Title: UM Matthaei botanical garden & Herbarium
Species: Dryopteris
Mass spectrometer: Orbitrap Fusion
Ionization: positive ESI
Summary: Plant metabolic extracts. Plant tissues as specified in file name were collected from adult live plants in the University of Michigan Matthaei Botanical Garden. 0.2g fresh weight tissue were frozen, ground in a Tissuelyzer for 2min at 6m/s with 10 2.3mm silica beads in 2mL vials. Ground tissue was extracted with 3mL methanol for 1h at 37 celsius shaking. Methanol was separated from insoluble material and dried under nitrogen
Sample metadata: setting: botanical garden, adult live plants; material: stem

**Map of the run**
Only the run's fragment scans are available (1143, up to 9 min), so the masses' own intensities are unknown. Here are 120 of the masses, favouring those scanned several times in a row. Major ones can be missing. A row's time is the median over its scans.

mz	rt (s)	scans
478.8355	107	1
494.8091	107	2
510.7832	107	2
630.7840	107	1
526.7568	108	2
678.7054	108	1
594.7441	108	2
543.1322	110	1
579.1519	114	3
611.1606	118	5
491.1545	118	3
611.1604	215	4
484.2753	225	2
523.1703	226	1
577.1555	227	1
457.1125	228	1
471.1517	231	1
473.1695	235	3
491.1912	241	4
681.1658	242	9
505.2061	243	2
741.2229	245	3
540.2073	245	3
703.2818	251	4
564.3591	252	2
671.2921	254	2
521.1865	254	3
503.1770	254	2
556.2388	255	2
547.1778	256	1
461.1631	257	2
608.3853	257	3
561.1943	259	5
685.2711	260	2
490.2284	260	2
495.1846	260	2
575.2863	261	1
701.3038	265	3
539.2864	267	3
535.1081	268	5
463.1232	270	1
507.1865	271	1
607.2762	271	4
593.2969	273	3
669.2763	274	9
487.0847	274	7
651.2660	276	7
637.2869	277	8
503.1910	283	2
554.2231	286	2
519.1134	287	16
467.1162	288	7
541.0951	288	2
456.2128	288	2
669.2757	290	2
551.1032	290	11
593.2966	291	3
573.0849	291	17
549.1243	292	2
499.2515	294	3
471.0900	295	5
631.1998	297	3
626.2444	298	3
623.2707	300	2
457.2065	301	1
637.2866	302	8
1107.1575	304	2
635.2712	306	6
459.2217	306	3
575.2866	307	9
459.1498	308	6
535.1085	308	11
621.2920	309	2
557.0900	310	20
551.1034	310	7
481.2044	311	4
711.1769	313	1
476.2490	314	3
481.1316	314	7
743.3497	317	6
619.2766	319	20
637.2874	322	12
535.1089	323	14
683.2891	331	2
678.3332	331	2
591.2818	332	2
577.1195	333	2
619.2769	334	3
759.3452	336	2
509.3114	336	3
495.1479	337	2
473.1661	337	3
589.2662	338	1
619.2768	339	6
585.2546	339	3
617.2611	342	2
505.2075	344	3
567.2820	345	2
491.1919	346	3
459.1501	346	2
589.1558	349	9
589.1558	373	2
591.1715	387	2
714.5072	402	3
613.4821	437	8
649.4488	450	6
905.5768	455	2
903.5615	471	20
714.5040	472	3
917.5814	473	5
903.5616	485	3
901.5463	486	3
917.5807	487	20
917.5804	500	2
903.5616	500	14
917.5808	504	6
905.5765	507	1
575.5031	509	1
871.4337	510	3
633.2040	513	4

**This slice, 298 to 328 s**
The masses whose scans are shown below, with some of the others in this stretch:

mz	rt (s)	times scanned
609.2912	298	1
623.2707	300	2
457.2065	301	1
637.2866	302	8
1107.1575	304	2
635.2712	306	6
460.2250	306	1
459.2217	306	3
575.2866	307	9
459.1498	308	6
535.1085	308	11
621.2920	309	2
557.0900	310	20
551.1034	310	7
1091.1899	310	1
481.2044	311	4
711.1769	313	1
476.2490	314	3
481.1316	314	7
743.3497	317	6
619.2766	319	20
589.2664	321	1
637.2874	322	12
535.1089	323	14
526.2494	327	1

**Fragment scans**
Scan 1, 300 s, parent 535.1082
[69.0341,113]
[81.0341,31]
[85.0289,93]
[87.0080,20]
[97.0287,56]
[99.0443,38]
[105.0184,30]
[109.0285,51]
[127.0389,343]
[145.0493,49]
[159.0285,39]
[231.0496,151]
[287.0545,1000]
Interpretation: [M+H]+ of C24H22O14; probably UNII-Y21Y84KXUM, O=C(O)CC(=O)OCC1OC(Oc2c(-c3ccc(O)cc3)oc3cc(O)cc(O)c3c2=O)C(O)C(O)C1O or a near isomer. (p = 0.76). Likely class: Flavonoids.
Peak assignments:
  287.0545 C15H11O6+
  231.0496 C9H11O7+
  145.0493 C6H9O4+
  127.0389 C6H7O3+
  109.0285 C6H5O2+
  97.0287 C5H5O2+
  85.0289 C4H5O2+
  69.0341 C4H5O+

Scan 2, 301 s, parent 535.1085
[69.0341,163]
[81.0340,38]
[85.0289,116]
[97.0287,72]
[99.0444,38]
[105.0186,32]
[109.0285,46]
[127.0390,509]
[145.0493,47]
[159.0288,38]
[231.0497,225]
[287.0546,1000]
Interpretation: [M+H]+ of C24H22O14; probably UNII-Y21Y84KXUM, O=C(O)CC(=O)OCC1OC(Oc2c(-c3ccc(O)cc3)oc3cc(O)cc(O)c3c2=O)C(O)C(O)C1O or a near isomer. (p = 0.75). Likely class: Flavonoids.
Peak assignments:
  287.0546 C15H11O6+
  231.0497 C9H11O7+
  145.0493 C6H9O4+
  127.0390 C6H7O3+
  109.0285 C6H5O2+
  97.0287 C5H5O2+
  85.0289 C4H5O2+
  69.0341 C4H5O+

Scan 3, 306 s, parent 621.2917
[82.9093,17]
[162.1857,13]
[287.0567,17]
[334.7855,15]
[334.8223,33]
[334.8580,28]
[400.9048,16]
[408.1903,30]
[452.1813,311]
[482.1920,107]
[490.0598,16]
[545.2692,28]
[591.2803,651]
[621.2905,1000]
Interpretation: Ion C32H45O12+, likely [M+H]+ of C32H44O12; structure open. (p = 0.87). Likely class: Steroids and steroid derivatives. A better scan would help confirm this.
Ranked candidates for C32H44O12 [M+H]+:
  Lanceotoxin A, CC(=O)OC12CCC3C(CCC4(C)C(c5ccc(=O)oc5)CCC34O)C1(C=O)CCC(OC(=O)C(O)C(O)C(O)C(C)O)C2: 8%
  CC(=O)OC1C(O)C(CO)OC(OC2CCC3(C=O)C4CCC5(C)C(c6ccc(=O)oc6)CCC5(O)C4CCC3(O)C2)C1O (in silico): 5%
  other: 87%
Peak assignments:
  621.2905 C32H45O12+ (precursor)
  591.2803 C31H43O11+ loss of CH2O

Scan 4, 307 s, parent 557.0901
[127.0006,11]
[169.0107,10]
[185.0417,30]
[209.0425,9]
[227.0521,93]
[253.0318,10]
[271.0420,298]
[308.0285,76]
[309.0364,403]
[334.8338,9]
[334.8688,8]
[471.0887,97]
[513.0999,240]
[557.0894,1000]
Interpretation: Elutes with scan 1, and together they fit one molecule, C24H22O14, as [M+H]+ there and [M+Na]+ here. That would make the ion C24H22NaO14+.
Peak assignments:
  557.0894 C24H22NaO14+ (precursor)
  513.0999 C23H22NaO12+ loss of CO2
  471.0887 C21H20NaO11+ loss of C3H2O3
  309.0364 C15H10NaO6+
  308.0285 C15H9NaO6+•
  271.0420 C9H12NaO8+
  227.0521 C8H12NaO6+
  185.0417 C6H10NaO5+
  127.0006 C3H4NaO4+

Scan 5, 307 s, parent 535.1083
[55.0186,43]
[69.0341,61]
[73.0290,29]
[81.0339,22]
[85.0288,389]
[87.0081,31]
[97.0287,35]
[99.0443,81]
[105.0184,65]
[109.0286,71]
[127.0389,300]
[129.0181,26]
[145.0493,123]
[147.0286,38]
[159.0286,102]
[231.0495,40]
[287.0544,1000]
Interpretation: [M+H]+ of C24H22O14; probably UNII-Y21Y84KXUM, O=C(O)CC(=O)OCC1OC(Oc2c(-c3ccc(O)cc3)oc3cc(O)cc(O)c3c2=O)C(O)C(O)C1O or a near isomer. (p = 0.75). Likely class: Flavonoids.
Peak assignments:
  287.0544 C15H11O6+
  159.0286 C6H7O5+
  145.0493 C6H9O4+
  127.0389 C6H7O3+
  109.0286 C6H5O2+
  105.0184 C3H5O4+
  99.0443 C5H7O2+
  85.0288 C4H5O2+
  69.0341 C4H5O+
  55.0186 C3H3O+

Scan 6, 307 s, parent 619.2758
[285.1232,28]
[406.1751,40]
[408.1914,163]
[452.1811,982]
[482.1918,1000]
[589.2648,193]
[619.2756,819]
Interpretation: Ion C33H39N4O8+, likely [M+H]+ of C33H38N4O8; structure open. (p = 0.75).
Peak assignments:
  619.2756 C33H39N4O8+ (precursor)
  589.2648 C32H37N4O7+ loss of CH2O
  482.1918 C25H28N3O7+
  452.1811 C24H26N3O6+
  408.1914 C23H26N3O4+

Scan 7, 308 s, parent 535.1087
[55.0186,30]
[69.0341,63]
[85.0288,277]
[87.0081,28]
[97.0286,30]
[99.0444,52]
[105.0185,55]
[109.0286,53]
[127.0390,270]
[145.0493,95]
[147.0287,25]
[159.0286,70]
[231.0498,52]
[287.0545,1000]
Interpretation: [M+H]+ of C24H22O14; probably UNII-Y21Y84KXUM, O=C(O)CC(=O)OCC1OC(Oc2c(-c3ccc(O)cc3)oc3cc(O)cc(O)c3c2=O)C(O)C(O)C1O or a near isomer. (p = 0.76). Likely class: Flavonoids.
Peak assignments:
  287.0545 C15H11O6+
  231.0498 C9H11O7+
  159.0286 C6H7O5+
  145.0493 C6H9O4+
  127.0390 C6H7O3+
  109.0286 C6H5O2+
  105.0185 C3H5O4+
  99.0444 C5H7O2+
  85.0288 C4H5O2+
  69.0341 C4H5O+

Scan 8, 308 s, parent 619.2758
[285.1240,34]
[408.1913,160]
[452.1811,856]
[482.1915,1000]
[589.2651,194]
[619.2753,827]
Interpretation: Ion C33H39N4O8+, likely [M+H]+ of C33H38N4O8; structure open. (p = 0.75).
Peak assignments:
  619.2753 C33H39N4O8+ (precursor)
  589.2651 C32H37N4O7+ loss of CH2O
  482.1915 C25H28N3O7+
  452.1811 C24H26N3O6+
  408.1913 C23H26N3O4+

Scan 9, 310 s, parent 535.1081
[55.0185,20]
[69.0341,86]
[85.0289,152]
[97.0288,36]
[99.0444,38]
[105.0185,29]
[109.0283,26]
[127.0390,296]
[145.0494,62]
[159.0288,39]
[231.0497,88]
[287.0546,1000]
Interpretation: [M+H]+ of C24H22O14; probably UNII-Y21Y84KXUM, O=C(O)CC(=O)OCC1OC(Oc2c(-c3ccc(O)cc3)oc3cc(O)cc(O)c3c2=O)C(O)C(O)C1O or a near isomer. (p = 0.76). Likely class: Flavonoids.
Peak assignments:
  287.0546 C15H11O6+
  231.0497 C9H11O7+
  145.0494 C6H9O4+
  127.0390 C6H7O3+
  85.0289 C4H5O2+
  69.0341 C4H5O+

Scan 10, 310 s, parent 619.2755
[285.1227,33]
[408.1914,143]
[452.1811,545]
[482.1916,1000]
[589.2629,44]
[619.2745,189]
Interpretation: Ion C33H39N4O8+, likely [M+H]+ of C33H38N4O8; structure open. (p = 0.75).
Peak assignments:
  619.2745 C33H39N4O8+ (precursor)
  482.1916 C25H28N3O7+
  452.1811 C24H26N3O6+
  408.1914 C23H26N3O4+

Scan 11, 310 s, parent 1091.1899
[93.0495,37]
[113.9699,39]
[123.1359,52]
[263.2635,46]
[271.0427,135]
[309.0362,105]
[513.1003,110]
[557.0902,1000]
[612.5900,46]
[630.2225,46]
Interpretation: Elutes with scan 1, and together they fit one molecule, C24H22O14, as [M+H]+ there and [2M+Na]+ here. That would make the ion C48H44NaO28+.

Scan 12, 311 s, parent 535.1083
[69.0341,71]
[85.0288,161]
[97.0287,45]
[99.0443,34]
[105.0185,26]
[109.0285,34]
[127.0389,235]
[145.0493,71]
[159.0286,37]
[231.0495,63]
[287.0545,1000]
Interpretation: [M+H]+ of C24H22O14; probably UNII-Y21Y84KXUM, O=C(O)CC(=O)OCC1OC(Oc2c(-c3ccc(O)cc3)oc3cc(O)cc(O)c3c2=O)C(O)C(O)C1O or a near isomer. (p = 0.76). Likely class: Flavonoids.
Peak assignments:
  287.0545 C15H11O6+
  231.0495 C9H11O7+
  145.0493 C6H9O4+
  127.0389 C6H7O3+
  97.0287 C5H5O2+
  85.0288 C4H5O2+
  69.0341 C4H5O+

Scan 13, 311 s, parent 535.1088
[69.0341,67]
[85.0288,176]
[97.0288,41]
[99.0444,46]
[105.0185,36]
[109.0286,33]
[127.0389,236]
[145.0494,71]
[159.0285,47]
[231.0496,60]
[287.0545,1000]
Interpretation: [M+H]+ of C24H22O14; probably UNII-Y21Y84KXUM, O=C(O)CC(=O)OCC1OC(Oc2c(-c3ccc(O)cc3)oc3cc(O)cc(O)c3c2=O)C(O)C(O)C1O or a near isomer. (p = 0.76). Likely class: Flavonoids.
Peak assignments:
  287.0545 C15H11O6+
  231.0496 C9H11O7+
  159.0285 C6H7O5+
  145.0494 C6H9O4+
  127.0389 C6H7O3+
  99.0444 C5H7O2+
  97.0288 C5H5O2+
  85.0288 C4H5O2+
  69.0341 C4H5O+

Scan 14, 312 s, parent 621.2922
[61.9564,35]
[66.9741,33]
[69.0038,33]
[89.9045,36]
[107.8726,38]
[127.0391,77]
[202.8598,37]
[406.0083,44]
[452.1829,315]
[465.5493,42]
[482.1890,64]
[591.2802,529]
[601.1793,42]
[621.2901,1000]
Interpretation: Best ion formula, uncertain: C32H45O12+. A better scan would help confirm this. (p = 0.76).
Ranked candidates for C32H44O12 [M+H]+:
  Lanceotoxin A, CC(=O)OC12CCC3C(CCC4(C)C(c5ccc(=O)oc5)CCC34O)C1(C=O)CCC(OC(=O)C(O)C(O)C(O)C(C)O)C2: 6%
  CC(=O)OC1C(O)C(CO)OC(OC2CCC3(C=O)C4CCC5(C)C(c6ccc(=O)oc6)CCC5(O)C4CCC3(O)C2)C1O (in silico): 4%
  other: 90%
Peak assignments:
  621.2901 C32H45O12+ (precursor)
  591.2802 C31H43O11+ loss of CH2O
  127.0391 C6H7O3+

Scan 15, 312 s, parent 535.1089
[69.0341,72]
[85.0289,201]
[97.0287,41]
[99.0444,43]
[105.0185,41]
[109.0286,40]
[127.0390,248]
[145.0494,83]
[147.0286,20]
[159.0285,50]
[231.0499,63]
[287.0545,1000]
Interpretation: [M+H]+ of C24H22O14; probably UNII-Y21Y84KXUM, O=C(O)CC(=O)OCC1OC(Oc2c(-c3ccc(O)cc3)oc3cc(O)cc(O)c3c2=O)C(O)C(O)C1O or a near isomer. (p = 0.76). Likely class: Flavonoids.
Peak assignments:
  287.0545 C15H11O6+
  231.0499 C9H11O7+
  159.0285 C6H7O5+
  145.0494 C6H9O4+
  127.0390 C6H7O3+
  109.0286 C6H5O2+
  105.0185 C3H5O4+
  99.0444 C5H7O2+
  97.0287 C5H5O2+
  85.0289 C4H5O2+
  69.0341 C4H5O+

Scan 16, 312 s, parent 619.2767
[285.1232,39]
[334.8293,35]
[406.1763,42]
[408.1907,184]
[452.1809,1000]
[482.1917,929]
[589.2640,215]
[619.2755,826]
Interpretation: Ion C33H39N4O8+, likely [M+H]+ of C33H38N4O8; structure open. (p = 0.75).
Peak assignments:
  619.2755 C33H39N4O8+ (precursor)
  589.2640 C32H37N4O7+ loss of CH2O
  482.1917 C25H28N3O7+
  452.1809 C24H26N3O6+
  408.1907 C23H26N3O4+
  406.1763 C23H24N3O4+

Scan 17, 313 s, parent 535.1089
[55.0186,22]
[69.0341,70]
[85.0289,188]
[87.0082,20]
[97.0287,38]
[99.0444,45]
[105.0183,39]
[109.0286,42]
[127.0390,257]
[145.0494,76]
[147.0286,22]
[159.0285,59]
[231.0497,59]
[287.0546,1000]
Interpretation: [M+H]+ of C24H22O14; probably UNII-Y21Y84KXUM, O=C(O)CC(=O)OCC1OC(Oc2c(-c3ccc(O)cc3)oc3cc(O)cc(O)c3c2=O)C(O)C(O)C1O or a near isomer. (p = 0.76). Likely class: Flavonoids.
Peak assignments:
  287.0546 C15H11O6+
  231.0497 C9H11O7+
  159.0285 C6H7O5+
  145.0494 C6H9O4+
  127.0390 C6H7O3+
  109.0286 C6H5O2+
  99.0444 C5H7O2+
  85.0289 C4H5O2+
  69.0341 C4H5O+

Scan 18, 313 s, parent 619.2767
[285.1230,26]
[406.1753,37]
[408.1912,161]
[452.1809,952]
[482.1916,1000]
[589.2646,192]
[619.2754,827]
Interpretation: Ion C33H39N4O8+, likely [M+H]+ of C33H38N4O8; structure open. (p = 0.75).
Peak assignments:
  619.2754 C33H39N4O8+ (precursor)
  589.2646 C32H37N4O7+ loss of CH2O
  482.1916 C25H28N3O7+
  452.1809 C24H26N3O6+
  408.1912 C23H26N3O4+

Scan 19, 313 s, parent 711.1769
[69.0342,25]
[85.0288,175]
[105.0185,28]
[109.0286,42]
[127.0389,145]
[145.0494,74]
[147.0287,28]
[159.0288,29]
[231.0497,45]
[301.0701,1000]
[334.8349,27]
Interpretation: The ion is C31H35O19+. (p = 1.00). Likely class: Flavonoids.
Peak assignments:
  301.0701 C16H13O6+
  231.0497 C9H11O7+
  145.0494 C6H9O4+
  127.0389 C6H7O3+
  109.0286 C6H5O2+
  85.0288 C4H5O2+

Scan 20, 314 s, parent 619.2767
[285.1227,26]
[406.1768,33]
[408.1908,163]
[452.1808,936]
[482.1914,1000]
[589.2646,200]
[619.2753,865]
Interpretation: Ion C33H39N4O8+, likely [M+H]+ of C33H38N4O8; structure open. (p = 0.75).
Peak assignments:
  619.2753 C33H39N4O8+ (precursor)
  589.2646 C32H37N4O7+ loss of CH2O
  482.1914 C25H28N3O7+
  452.1808 C24H26N3O6+
  408.1908 C23H26N3O4+

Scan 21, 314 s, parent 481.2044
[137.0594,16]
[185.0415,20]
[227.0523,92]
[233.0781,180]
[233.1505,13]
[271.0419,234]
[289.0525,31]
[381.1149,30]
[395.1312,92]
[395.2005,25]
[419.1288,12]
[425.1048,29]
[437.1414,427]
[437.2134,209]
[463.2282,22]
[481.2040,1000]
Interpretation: Best ion formula, uncertain: C22H34NaO10+. (p = 0.58).
Ranked candidates for C22H34O10 [M+Na]+:
  CC1=CC(=O)CC(C)(C)C1CCC(C)OC1OC(COC(=O)CC(=O)O)C(O)C(O)C1O: 18%
  other: 82%
Peak assignments:
  481.2040 C22H34NaO10+ (precursor)
  437.2134 C21H34NaO8+ loss of CO2
  437.1414 C19H26NaO10+ loss of C3H8
  395.1312 C17H24NaO9+ loss of C5H10O
  381.1149 C16H22NaO9+
  289.0525 C9H14NaO9+
  271.0419 C9H12NaO8+
  233.0781 C11H14NaO4+
  227.0523 C8H12NaO6+
  185.0415 C6H10NaO5+

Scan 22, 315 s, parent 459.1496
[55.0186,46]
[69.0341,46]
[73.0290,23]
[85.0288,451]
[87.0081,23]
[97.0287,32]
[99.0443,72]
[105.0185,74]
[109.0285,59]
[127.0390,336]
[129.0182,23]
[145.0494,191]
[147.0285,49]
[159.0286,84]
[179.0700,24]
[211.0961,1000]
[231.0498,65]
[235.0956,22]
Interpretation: The ion is C20H27O12+. (p = 1.00).
Peak assignments:
  231.0498 C9H11O7+
  211.0961 C11H15O4+
  159.0286 C6H7O5+
  147.0285 C5H7O5+
  145.0494 C6H9O4+
  127.0390 C6H7O3+
  109.0285 C6H5O2+
  105.0185 C3H5O4+
  99.0443 C5H7O2+
  85.0288 C4H5O2+
  69.0341 C4H5O+
  55.0186 C3H3O+

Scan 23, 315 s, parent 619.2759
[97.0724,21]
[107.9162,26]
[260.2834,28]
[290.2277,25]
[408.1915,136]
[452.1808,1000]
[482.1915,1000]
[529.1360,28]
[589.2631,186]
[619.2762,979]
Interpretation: Ion C33H39N4O8+, likely [M+H]+ of C33H38N4O8; structure open. (p = 0.75).
Peak assignments:
  619.2762 C33H39N4O8+ (precursor)
  482.1915 C25H28N3O7+
  452.1808 C24H26N3O6+
  408.1915 C23H26N3O4+

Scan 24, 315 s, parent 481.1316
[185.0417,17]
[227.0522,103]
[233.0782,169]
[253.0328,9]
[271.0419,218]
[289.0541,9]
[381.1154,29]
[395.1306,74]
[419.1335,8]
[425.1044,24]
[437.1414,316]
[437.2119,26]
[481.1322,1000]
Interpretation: Ion C20H26NaO12+, likely [M+Na]+ of C20H26O12; structure open. (p = 0.97).
Peak assignments:
  481.1322 C20H26NaO12+ (precursor)
  437.1414 C19H26NaO10+ loss of CO2
  425.1044 C17H22NaO11+ loss of C3H4O
  395.1306 C17H24NaO9+ loss of C3H2O3
  381.1154 C16H22NaO9+
  271.0419 C9H12NaO8+
  233.0782 C11H14NaO4+
  227.0522 C8H12NaO6+
  185.0417 C6H10NaO5+

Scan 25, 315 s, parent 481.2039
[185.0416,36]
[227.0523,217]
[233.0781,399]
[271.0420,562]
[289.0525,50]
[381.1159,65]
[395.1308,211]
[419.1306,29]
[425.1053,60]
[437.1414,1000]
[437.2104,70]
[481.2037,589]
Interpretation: Best ion formula, uncertain: C22H34NaO10+. (p = 0.58).
Ranked candidates for C22H34O10 [M+Na]+:
  CC1=CC(=O)CC(C)(C)C1CCC(C)OC1OC(COC(=O)CC(=O)O)C(O)C(O)C1O: 18%
  other: 82%
Peak assignments:
  481.2037 C22H34NaO10+ (precursor)
  437.1414 C19H26NaO10+ loss of C3H8
  395.1308 C17H24NaO9+ loss of C5H10O
  381.1159 C16H22NaO9+
  289.0525 C9H14NaO9+
  271.0420 C9H12NaO8+
  233.0781 C11H14NaO4+
  227.0523 C8H12NaO6+

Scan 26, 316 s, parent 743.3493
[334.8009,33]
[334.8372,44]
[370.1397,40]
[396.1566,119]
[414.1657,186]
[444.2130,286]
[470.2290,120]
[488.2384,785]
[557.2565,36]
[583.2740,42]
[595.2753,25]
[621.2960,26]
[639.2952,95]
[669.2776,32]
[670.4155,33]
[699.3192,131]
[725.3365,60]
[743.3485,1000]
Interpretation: Tentative formulas, best first: C37H51N4O12+ 0.20. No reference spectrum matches.

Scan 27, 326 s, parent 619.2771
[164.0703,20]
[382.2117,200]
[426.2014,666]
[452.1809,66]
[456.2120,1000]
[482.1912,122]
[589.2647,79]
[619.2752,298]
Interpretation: Best ion formula, uncertain: C33H39N4O8+. A better scan would help confirm this. (p = 0.74).
Peak assignments:
  619.2752 C33H39N4O8+ (precursor)
  589.2647 C32H37N4O7+ loss of CH2O
  482.1912 C25H28N3O7+
  456.2120 C24H30N3O6+
  452.1809 C24H26N3O6+
  426.2014 C23H28N3O5+
  382.2117 C22H28N3O3+

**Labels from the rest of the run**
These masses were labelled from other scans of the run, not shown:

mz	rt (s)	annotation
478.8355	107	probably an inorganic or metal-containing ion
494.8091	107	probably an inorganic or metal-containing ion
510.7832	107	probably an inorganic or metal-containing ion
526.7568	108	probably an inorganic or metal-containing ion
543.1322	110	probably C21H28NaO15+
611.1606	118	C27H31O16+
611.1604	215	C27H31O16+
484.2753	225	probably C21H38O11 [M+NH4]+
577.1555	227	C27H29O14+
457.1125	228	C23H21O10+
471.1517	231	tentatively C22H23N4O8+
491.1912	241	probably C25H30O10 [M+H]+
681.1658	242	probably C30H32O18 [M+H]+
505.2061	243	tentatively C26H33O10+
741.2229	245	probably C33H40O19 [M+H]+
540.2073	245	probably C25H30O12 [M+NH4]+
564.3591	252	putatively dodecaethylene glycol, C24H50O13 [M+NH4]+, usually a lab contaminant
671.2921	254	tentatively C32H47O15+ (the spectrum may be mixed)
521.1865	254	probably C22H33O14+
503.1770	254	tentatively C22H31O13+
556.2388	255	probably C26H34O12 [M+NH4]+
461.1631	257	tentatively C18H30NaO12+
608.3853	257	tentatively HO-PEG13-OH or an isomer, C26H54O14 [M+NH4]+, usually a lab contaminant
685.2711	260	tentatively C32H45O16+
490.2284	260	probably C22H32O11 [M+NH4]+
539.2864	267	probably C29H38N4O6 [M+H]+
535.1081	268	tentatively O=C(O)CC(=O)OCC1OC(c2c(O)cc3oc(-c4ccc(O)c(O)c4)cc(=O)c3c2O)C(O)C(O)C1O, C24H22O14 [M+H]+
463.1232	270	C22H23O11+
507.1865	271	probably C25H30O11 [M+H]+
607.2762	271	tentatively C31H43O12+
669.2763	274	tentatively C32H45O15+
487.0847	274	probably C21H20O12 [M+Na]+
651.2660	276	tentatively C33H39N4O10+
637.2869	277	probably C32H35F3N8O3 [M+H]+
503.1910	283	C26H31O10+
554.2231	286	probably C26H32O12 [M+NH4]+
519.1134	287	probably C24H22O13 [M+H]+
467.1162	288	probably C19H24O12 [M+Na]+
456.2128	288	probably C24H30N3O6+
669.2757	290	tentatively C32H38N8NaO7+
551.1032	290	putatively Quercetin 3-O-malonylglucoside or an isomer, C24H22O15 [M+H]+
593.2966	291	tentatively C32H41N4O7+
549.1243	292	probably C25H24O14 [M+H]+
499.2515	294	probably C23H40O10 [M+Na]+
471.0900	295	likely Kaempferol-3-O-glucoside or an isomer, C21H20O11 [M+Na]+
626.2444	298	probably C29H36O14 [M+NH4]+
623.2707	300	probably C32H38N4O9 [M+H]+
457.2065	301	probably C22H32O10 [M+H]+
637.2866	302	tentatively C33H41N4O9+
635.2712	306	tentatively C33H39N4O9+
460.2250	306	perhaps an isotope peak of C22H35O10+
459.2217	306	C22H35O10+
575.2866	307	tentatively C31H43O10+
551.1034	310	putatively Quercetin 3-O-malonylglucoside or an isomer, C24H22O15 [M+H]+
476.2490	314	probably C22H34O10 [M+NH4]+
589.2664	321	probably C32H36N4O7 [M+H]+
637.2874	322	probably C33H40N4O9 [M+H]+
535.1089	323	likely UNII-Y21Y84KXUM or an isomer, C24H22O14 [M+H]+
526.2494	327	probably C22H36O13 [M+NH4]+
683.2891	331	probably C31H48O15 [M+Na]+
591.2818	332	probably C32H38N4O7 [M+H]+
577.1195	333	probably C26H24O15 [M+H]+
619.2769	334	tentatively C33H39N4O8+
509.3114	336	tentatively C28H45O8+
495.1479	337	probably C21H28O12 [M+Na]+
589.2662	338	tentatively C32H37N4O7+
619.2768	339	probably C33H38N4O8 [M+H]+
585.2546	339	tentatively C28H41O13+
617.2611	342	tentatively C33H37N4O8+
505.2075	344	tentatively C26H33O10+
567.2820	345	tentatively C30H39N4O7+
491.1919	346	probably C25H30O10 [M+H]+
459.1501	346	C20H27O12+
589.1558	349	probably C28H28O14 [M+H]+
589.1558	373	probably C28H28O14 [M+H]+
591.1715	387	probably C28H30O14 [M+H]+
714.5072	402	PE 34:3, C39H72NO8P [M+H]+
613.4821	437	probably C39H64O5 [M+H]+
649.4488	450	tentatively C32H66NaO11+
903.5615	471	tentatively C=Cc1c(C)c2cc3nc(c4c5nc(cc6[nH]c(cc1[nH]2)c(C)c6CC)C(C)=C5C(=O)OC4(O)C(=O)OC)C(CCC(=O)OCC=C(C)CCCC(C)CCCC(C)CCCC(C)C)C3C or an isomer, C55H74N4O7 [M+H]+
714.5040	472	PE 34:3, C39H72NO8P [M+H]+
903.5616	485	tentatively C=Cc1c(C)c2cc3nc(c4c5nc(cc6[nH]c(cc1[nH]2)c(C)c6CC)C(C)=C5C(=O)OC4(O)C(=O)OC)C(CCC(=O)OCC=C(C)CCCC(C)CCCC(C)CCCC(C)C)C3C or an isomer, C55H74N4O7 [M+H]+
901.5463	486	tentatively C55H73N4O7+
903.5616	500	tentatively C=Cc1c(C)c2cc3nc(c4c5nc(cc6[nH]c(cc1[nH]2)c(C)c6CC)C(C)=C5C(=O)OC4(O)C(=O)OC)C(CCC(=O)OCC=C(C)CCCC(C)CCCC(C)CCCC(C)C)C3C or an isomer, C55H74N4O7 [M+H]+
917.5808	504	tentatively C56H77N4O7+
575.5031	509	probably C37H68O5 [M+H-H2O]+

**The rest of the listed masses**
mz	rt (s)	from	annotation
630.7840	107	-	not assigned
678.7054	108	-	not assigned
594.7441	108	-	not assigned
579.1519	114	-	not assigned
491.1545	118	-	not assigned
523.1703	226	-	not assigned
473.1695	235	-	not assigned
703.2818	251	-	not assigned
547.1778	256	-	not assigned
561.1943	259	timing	probably [M+Na]+ of the molecule that gives 556.2388 (C26H34O12)
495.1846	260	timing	probably [M+Na]+ of the molecule that gives 490.2284 (C22H32O11)
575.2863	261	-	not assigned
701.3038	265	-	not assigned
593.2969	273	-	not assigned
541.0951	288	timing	probably [M+Na]+ of the molecule that gives 519.1134 (C24H22O13)
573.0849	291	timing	probably [M+Na]+ of the molecule that gives 551.1032 (putatively Quercetin 3-O-malonylglucoside or an isomer)
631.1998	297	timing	probably [M+Na]+ of the molecule that gives 626.2444 (C29H36O14)
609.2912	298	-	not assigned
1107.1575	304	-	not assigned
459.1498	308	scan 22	C20H27O12+
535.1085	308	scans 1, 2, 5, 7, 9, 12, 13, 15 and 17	likely UNII-Y21Y84KXUM or an isomer, C24H22O14 [M+H]+
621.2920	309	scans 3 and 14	probably C32H44O12 [M+H]+
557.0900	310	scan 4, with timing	probably [M+Na]+ of the molecule that gives 535.1085 (likely UNII-Y21Y84KXUM or an isomer)
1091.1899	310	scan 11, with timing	probably [2M+Na]+ of the molecule that gives 535.1085 (likely UNII-Y21Y84KXUM or an isomer)
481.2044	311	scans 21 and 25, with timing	probably [M+Na]+ of the molecule that gives 476.2490 (C22H34O10)
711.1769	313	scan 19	C31H35O19+
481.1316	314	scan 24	probably C20H26O12 [M+Na]+
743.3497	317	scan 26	not assigned
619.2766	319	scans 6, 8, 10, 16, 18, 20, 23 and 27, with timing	probably [M+H-H2O]+ of the molecule that gives 637.2874 (C33H40N4O9)
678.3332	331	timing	probably [M+NH4]+ of the molecule that gives 683.2891 (C31H48O15)
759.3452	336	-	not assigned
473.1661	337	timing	probably [M+H]+ of the molecule that gives 495.1479 (C21H28O12)
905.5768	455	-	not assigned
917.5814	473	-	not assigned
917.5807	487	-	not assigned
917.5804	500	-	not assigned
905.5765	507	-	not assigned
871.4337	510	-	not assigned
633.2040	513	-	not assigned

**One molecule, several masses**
- At 255 s, 2 masses probably come from one molecule, C26H34O12: 556.2388 [M+NH4]+ and 561.1943 [M+Na]+.
- At 260 s, 2 masses probably come from one molecule, C22H32O11: 490.2284 [M+NH4]+ and 495.1846 [M+Na]+.
- At 287 s, 2 masses probably come from one molecule, C24H22O13: 519.1134 [M+H]+ and 541.0951 [M+Na]+.
- At 290 s, 2 masses probably come from one molecule, putatively Quercetin 3-O-malonylglucoside or an isomer (C24H22O15): 551.1032 [M+H]+ and 573.0849 [M+Na]+.
- At 298 s, 2 masses probably come from one molecule, C29H36O14: 626.2444 [M+NH4]+ and 631.1998 [M+Na]+.
- At 308 s, 3 masses probably come from one molecule, likely UNII-Y21Y84KXUM or an isomer (C24H22O14): 535.1085 [M+H]+, 557.0900 [M+Na]+ and 1091.1899 [2M+Na]+.
- At 314 s, 2 masses probably come from one molecule, C22H34O10: 476.2490 [M+NH4]+ and 481.2044 [M+Na]+.
- At 322 s, 2 masses probably come from one molecule, C33H40N4O9: 637.2874 [M+H]+ and 619.2766 [M+H-H2O]+.
- At 331 s, 2 masses probably come from one molecule, C31H48O15: 683.2891 [M+Na]+ and 678.3332 [M+NH4]+.
- At 337 s, 2 masses probably come from one molecule, C21H28O12: 495.1479 [M+Na]+ and 473.1661 [M+H]+.